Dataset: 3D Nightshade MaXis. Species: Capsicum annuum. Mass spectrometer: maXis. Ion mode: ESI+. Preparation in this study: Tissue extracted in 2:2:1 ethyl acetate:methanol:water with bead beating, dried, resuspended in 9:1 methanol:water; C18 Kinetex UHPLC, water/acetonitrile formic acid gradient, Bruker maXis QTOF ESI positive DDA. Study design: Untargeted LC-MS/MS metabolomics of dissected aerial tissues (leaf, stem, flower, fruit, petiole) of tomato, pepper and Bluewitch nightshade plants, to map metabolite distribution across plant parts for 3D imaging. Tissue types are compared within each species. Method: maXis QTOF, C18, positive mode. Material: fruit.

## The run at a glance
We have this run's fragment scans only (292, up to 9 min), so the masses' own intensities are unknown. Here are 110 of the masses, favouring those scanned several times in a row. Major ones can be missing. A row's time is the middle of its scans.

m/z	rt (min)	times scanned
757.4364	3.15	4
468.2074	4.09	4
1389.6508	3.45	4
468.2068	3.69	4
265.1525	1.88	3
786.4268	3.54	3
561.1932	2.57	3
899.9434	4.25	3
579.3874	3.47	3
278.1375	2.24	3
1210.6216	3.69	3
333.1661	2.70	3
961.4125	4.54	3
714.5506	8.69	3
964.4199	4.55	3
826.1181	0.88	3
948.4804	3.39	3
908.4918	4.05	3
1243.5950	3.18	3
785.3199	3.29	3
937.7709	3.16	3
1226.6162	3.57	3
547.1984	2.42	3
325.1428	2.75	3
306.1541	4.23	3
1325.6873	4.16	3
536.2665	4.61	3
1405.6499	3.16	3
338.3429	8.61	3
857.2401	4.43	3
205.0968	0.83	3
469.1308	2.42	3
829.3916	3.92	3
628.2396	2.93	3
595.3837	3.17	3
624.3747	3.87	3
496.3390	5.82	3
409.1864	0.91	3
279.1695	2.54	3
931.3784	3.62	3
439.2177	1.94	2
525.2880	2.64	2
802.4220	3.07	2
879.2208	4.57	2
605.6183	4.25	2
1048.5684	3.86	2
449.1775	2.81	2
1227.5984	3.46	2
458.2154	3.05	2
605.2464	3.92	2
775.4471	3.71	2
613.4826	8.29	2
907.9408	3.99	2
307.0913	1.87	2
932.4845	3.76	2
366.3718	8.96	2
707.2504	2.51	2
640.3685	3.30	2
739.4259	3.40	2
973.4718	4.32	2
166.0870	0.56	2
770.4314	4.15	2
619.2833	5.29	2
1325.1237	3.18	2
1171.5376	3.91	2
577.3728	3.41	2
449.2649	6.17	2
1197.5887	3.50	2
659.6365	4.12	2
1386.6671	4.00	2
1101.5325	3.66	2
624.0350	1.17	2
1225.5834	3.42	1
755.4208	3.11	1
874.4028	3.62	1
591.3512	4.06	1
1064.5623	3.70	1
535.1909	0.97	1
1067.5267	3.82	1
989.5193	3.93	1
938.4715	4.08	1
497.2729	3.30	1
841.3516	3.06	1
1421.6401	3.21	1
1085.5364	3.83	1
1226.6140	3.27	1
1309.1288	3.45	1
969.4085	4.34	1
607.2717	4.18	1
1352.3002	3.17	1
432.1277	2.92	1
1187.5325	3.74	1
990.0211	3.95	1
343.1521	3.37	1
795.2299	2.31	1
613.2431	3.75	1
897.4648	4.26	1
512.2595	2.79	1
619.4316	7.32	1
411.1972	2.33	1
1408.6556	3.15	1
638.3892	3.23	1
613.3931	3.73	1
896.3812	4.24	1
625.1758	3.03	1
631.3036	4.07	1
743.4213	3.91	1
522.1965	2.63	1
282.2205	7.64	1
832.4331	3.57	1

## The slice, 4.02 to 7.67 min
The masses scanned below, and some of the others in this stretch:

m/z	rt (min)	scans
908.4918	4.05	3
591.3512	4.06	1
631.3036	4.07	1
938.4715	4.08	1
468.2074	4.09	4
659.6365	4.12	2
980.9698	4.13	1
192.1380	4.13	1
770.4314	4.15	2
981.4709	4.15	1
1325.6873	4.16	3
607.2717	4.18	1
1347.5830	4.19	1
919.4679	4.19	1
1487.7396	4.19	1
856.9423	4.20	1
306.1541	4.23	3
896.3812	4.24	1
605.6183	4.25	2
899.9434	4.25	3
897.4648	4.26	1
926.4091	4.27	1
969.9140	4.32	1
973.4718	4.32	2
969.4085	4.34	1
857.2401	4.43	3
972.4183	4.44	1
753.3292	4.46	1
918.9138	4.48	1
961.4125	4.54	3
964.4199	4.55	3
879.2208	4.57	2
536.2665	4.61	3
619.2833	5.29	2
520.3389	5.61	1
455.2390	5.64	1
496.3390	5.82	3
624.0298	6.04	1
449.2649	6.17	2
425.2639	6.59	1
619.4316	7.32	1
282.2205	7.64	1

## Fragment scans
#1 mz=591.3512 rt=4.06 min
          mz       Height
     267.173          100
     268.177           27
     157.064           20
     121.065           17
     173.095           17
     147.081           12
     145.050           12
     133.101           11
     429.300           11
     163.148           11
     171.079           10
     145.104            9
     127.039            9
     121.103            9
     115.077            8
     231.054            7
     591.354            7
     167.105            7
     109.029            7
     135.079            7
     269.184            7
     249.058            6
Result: Precursor loses C6H10O5 to 429.300. Small ions: 133.101 C10H13+, 109.029 C6H5O2+.

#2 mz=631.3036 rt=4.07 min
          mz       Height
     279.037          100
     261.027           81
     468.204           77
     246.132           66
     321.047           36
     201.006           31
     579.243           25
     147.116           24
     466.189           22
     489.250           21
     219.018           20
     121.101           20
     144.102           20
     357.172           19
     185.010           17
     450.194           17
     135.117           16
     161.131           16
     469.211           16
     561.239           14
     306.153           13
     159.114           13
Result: Small ions: 135.117 C10H15+, 121.101 C9H13+.

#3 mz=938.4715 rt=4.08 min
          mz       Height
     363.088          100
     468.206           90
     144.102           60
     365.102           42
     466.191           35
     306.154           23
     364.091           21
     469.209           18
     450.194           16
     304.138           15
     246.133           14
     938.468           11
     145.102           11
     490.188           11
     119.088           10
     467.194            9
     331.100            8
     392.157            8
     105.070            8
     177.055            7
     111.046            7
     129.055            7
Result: Small ions: 145.102 C11H13+, 105.070 C8H9+.

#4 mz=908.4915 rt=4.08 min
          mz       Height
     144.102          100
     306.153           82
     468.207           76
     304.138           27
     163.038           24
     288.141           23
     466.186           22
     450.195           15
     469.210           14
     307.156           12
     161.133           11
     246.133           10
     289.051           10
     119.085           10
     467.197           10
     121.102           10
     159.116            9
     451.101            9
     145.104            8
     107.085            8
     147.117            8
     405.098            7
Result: Small ions: 121.102 C9H13+, 119.085 C9H11+, 107.085 C8H11+.

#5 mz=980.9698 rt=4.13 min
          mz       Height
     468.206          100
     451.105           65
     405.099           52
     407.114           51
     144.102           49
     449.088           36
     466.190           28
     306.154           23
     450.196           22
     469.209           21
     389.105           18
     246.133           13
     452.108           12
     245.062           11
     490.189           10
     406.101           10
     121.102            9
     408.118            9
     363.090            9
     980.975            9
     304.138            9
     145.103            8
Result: Small ions: 121.102 C9H13+.

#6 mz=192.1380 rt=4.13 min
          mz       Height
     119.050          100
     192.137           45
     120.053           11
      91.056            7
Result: The ion is C12H18NO+. Likely class: Benzene and substituted derivatives.
Peak formulas, by exact mass: m/z 119.050 C8H7O+ (C4H11N lost); m/z 192.137 C12H18NO+ (precursor)

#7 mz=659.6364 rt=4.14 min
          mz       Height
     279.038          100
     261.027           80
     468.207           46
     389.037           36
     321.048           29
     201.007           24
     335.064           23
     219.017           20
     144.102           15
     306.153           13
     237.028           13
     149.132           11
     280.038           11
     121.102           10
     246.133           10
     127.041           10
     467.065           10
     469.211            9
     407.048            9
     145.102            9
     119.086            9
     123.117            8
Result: Small ions: 123.117 C9H15+, 121.102 C9H13+, 119.086 C9H11+.

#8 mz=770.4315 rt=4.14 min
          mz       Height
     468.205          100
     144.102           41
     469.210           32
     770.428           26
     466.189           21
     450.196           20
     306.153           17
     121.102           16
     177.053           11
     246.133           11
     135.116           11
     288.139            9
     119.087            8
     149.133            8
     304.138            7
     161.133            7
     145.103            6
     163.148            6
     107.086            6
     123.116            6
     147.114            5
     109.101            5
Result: Small ions: 163.148 C12H19+, 149.133 C11H17+, 121.102 C9H13+, 107.086 C8H11+.

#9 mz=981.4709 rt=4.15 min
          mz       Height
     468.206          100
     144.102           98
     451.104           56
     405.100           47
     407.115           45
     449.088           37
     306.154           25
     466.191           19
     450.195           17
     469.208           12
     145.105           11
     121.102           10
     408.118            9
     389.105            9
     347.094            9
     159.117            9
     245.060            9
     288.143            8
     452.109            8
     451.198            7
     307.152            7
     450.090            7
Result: Small ions: 159.117 C12H15+, 121.102 C9H13+.

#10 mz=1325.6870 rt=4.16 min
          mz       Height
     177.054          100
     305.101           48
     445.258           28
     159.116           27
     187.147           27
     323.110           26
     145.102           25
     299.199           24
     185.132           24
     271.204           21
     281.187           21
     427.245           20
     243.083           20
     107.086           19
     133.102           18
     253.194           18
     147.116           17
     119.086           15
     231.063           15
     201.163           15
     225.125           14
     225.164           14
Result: Small ions: 145.102 C11H13+, 133.102 C10H13+, 119.086 C9H11+, 107.086 C8H11+.

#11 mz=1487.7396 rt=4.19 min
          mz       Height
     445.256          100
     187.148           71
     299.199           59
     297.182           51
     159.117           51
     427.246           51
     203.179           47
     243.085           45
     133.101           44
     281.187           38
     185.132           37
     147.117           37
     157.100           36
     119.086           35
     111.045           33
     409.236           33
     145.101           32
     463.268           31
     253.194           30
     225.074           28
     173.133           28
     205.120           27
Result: Small ions: 173.133 C13H17+, 159.117 C12H15+, 145.101 C11H13+, 133.101 C10H13+, 119.086 C9H11+, 111.045 C6H7O2+.

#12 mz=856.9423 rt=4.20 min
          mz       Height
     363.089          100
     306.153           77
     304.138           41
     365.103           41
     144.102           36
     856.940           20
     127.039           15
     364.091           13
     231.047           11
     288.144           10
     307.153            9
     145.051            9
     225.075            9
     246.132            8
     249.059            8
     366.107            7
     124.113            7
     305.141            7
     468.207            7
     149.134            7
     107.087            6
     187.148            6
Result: Small ions: 149.134 C11H17+, 124.113 C8H14N+.

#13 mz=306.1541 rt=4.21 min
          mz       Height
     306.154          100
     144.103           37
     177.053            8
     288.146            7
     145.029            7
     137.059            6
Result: Best ion formula, uncertain: C13H24NO7+.
Peak formulas, by exact mass: m/z 137.059 C8H9O2+; m/z 144.103 C7H14NO2+; m/z 145.029 C9H5O2+; m/z 288.146 C13H22NO6+ (H2O lost); m/z 306.154 C13H24NO7+ (precursor)

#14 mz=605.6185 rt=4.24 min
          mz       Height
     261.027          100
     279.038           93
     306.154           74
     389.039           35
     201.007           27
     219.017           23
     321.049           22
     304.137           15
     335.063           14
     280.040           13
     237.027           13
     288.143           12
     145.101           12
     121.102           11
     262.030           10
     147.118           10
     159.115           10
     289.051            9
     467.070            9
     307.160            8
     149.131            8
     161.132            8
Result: Small ions: 145.101 C11H13+, 121.102 C9H13+.

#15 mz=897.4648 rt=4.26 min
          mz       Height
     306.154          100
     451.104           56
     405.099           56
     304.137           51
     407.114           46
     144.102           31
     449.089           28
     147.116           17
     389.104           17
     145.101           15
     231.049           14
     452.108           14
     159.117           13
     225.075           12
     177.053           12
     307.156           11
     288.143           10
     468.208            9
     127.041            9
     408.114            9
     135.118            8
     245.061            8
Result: Small ions: 159.117 C12H15+, 145.101 C11H13+.

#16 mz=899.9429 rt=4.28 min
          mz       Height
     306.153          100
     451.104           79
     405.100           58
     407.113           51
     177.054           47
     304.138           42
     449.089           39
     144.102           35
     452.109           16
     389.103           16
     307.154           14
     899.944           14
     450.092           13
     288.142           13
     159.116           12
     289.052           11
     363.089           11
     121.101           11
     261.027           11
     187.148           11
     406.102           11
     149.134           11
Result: Small ions: 149.134 C11H17+, 121.101 C9H13+.

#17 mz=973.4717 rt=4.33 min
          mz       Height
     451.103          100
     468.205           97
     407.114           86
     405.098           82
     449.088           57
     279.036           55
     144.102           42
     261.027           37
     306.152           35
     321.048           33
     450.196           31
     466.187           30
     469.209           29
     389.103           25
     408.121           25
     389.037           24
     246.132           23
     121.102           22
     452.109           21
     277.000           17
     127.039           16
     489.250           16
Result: Small ions: 121.102 C9H13+.

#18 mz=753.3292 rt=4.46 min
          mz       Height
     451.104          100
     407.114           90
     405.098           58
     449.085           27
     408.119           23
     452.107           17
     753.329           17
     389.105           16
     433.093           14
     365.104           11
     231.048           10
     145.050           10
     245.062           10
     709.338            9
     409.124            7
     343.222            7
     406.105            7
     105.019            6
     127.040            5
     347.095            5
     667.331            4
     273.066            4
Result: Ion C35H54NaO16+, likely [M+Na]+ of C35H54O16; structure open.
Peak formulas, by exact mass: m/z 105.019 C3H5O4+; m/z 127.040 C6H7O3+; m/z 145.050 C6H9O4+; m/z 245.062 C8H14NaO7+; m/z 343.222 C20H32NaO3+; m/z 433.093 C15H22NaO13+; m/z 709.338 C34H54NaO14+ (CO2 lost); m/z 753.329 C35H54NaO16+ (precursor)

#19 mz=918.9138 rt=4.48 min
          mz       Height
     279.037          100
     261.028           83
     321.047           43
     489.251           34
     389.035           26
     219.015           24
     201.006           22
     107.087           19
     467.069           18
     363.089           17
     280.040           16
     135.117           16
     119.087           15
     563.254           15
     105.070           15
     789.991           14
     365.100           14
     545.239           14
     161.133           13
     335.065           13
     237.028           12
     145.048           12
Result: Small ions: 135.117 C10H15+, 105.070 C8H9+.

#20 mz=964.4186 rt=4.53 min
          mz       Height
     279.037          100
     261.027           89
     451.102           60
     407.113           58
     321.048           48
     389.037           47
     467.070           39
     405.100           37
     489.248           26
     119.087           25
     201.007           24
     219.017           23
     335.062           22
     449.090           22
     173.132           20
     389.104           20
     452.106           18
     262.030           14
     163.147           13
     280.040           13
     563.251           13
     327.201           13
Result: Small ions: 119.087 C9H11+.

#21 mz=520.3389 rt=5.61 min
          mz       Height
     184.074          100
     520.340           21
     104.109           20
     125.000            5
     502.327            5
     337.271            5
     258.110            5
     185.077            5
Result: Ion C26H51NO7P+, likely [M+H]+ of C26H50NO7P; structure open.
Peak formulas, by exact mass: m/z 125.000 C2H6O4P+; m/z 184.074 C5H15NO4P+; m/z 258.110 C8H21NO6P+; m/z 337.271 C21H37O3+; m/z 502.327 C26H49NO6P+ (H2O lost); m/z 520.340 C26H51NO7P+ (precursor)

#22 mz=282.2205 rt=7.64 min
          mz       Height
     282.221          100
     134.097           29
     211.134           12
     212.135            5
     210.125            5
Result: Ion C20H28N+, likely [M+H]+ of C20H27N; structure open.
Chance of each structure for C20H27N [M+H]+: N-phenyl-4-(2,4,4-trimethylpentan-2-yl)aniline, CC(C)(C)CC(C)(C)c1ccc(Nc2ccccc2)cc1: 0.32; DBDPA, CC(C)(C)c1ccc(Nc2ccc(C(C)(C)C)cc2)cc1: 0.04; none of these: 0.64
Peak formulas, by exact mass: m/z 134.097 C9H12N+; m/z 282.221 C20H28N+ (precursor)

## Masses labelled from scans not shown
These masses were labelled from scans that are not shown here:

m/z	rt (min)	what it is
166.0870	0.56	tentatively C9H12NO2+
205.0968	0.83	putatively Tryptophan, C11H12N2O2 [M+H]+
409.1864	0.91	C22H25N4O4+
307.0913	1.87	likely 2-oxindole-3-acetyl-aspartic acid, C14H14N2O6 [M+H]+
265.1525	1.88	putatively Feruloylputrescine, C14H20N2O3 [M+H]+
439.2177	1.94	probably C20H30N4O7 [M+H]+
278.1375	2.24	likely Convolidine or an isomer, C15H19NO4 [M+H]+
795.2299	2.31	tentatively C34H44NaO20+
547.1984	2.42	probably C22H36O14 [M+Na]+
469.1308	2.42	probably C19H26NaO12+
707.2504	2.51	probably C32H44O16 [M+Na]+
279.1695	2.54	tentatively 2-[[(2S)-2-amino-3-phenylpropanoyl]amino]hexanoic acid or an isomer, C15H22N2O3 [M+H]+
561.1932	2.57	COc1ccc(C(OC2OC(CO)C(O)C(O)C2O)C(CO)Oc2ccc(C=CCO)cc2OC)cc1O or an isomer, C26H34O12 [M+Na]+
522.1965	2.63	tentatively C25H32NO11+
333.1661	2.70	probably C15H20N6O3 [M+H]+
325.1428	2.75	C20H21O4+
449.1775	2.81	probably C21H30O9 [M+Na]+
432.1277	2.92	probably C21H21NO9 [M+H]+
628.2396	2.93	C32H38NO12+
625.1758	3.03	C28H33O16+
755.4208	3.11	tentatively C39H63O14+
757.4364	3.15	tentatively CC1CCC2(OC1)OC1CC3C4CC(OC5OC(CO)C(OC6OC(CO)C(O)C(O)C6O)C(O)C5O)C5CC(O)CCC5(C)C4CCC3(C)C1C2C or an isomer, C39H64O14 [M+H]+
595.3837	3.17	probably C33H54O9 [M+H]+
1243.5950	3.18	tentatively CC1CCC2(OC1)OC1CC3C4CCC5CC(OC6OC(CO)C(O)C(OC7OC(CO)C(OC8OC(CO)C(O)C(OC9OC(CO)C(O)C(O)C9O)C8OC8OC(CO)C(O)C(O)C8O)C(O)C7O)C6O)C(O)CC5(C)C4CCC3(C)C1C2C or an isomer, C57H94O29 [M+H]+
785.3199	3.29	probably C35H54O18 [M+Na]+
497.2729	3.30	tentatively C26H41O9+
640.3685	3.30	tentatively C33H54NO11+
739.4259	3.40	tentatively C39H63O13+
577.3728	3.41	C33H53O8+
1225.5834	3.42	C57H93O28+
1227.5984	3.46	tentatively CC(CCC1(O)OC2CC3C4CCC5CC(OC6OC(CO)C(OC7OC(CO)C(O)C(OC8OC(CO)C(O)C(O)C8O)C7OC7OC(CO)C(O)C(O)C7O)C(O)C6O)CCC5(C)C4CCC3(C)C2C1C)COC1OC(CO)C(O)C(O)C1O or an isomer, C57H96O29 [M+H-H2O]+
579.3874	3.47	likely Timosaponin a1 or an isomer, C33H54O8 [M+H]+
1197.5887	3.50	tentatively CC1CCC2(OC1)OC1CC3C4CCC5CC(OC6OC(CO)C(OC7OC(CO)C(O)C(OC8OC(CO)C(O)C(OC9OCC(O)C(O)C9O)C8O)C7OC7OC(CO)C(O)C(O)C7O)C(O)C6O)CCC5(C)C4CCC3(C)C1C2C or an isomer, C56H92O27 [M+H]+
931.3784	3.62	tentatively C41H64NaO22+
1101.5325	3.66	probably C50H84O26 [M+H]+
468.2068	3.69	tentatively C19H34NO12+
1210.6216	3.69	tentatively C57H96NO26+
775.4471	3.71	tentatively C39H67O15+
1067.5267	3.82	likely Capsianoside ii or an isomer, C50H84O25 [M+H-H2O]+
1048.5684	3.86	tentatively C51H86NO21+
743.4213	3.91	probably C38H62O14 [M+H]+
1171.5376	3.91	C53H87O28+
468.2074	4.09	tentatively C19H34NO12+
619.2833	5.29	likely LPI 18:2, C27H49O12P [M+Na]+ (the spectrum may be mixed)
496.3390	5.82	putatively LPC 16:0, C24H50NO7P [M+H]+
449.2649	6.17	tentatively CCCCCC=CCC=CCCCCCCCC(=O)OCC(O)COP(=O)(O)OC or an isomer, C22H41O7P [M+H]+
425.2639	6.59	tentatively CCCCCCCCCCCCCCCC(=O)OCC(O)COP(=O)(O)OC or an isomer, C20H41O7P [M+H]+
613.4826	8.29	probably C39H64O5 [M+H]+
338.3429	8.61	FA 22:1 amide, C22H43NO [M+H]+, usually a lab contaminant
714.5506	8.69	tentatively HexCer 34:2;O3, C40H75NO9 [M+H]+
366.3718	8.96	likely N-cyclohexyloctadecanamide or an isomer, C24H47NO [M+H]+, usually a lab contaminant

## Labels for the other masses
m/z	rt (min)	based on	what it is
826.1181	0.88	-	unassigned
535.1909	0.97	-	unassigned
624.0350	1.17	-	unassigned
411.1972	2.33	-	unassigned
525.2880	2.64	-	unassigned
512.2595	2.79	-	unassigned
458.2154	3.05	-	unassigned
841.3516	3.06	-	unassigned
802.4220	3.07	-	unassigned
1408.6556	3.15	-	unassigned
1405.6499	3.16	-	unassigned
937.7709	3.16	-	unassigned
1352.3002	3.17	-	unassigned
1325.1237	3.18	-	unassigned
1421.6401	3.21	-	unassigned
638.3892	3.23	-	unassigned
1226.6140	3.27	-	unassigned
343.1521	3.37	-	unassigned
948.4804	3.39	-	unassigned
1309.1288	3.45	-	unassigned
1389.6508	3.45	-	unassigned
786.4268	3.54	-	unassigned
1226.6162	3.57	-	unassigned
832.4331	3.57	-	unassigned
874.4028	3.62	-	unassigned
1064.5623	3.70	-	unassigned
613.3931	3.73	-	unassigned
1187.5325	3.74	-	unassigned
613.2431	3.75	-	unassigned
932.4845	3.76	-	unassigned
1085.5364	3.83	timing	probably [M+H]+ of the molecule that gives 1067.5267 (likely Capsianoside ii or an isomer)
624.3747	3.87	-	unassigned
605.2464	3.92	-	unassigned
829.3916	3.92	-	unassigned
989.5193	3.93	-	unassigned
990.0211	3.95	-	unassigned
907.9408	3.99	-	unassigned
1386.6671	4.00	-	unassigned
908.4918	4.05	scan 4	unassigned
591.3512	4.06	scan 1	unassigned
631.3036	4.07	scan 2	unassigned
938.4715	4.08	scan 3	unassigned
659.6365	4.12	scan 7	unassigned
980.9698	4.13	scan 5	unassigned
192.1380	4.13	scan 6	C12H18NO+
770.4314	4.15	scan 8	unassigned
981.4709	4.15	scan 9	unassigned
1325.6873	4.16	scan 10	unassigned
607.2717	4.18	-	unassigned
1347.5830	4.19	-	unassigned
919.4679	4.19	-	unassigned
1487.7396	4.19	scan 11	unassigned
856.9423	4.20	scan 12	unassigned
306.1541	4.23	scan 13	tentatively C13H24NO7+
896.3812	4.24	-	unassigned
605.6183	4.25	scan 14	unassigned
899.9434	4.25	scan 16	unassigned
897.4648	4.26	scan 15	unassigned
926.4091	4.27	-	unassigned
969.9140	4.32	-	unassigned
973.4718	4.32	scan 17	unassigned
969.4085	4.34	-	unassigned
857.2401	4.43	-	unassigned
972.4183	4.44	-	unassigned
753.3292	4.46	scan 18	probably C35H54O16 [M+Na]+
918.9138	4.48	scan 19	unassigned
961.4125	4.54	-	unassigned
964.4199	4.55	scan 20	unassigned
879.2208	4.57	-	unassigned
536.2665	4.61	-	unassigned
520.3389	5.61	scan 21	probably C26H50NO7P [M+H]+
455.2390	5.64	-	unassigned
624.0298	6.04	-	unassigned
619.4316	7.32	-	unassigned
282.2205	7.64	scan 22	probably C20H27N [M+H]+

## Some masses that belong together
- At 3.82 min, 2 masses probably come from one molecule, likely Capsianoside ii or an isomer (C50H84O25): 1067.5267 [M+H-H2O]+ and 1085.5364 [M+H]+.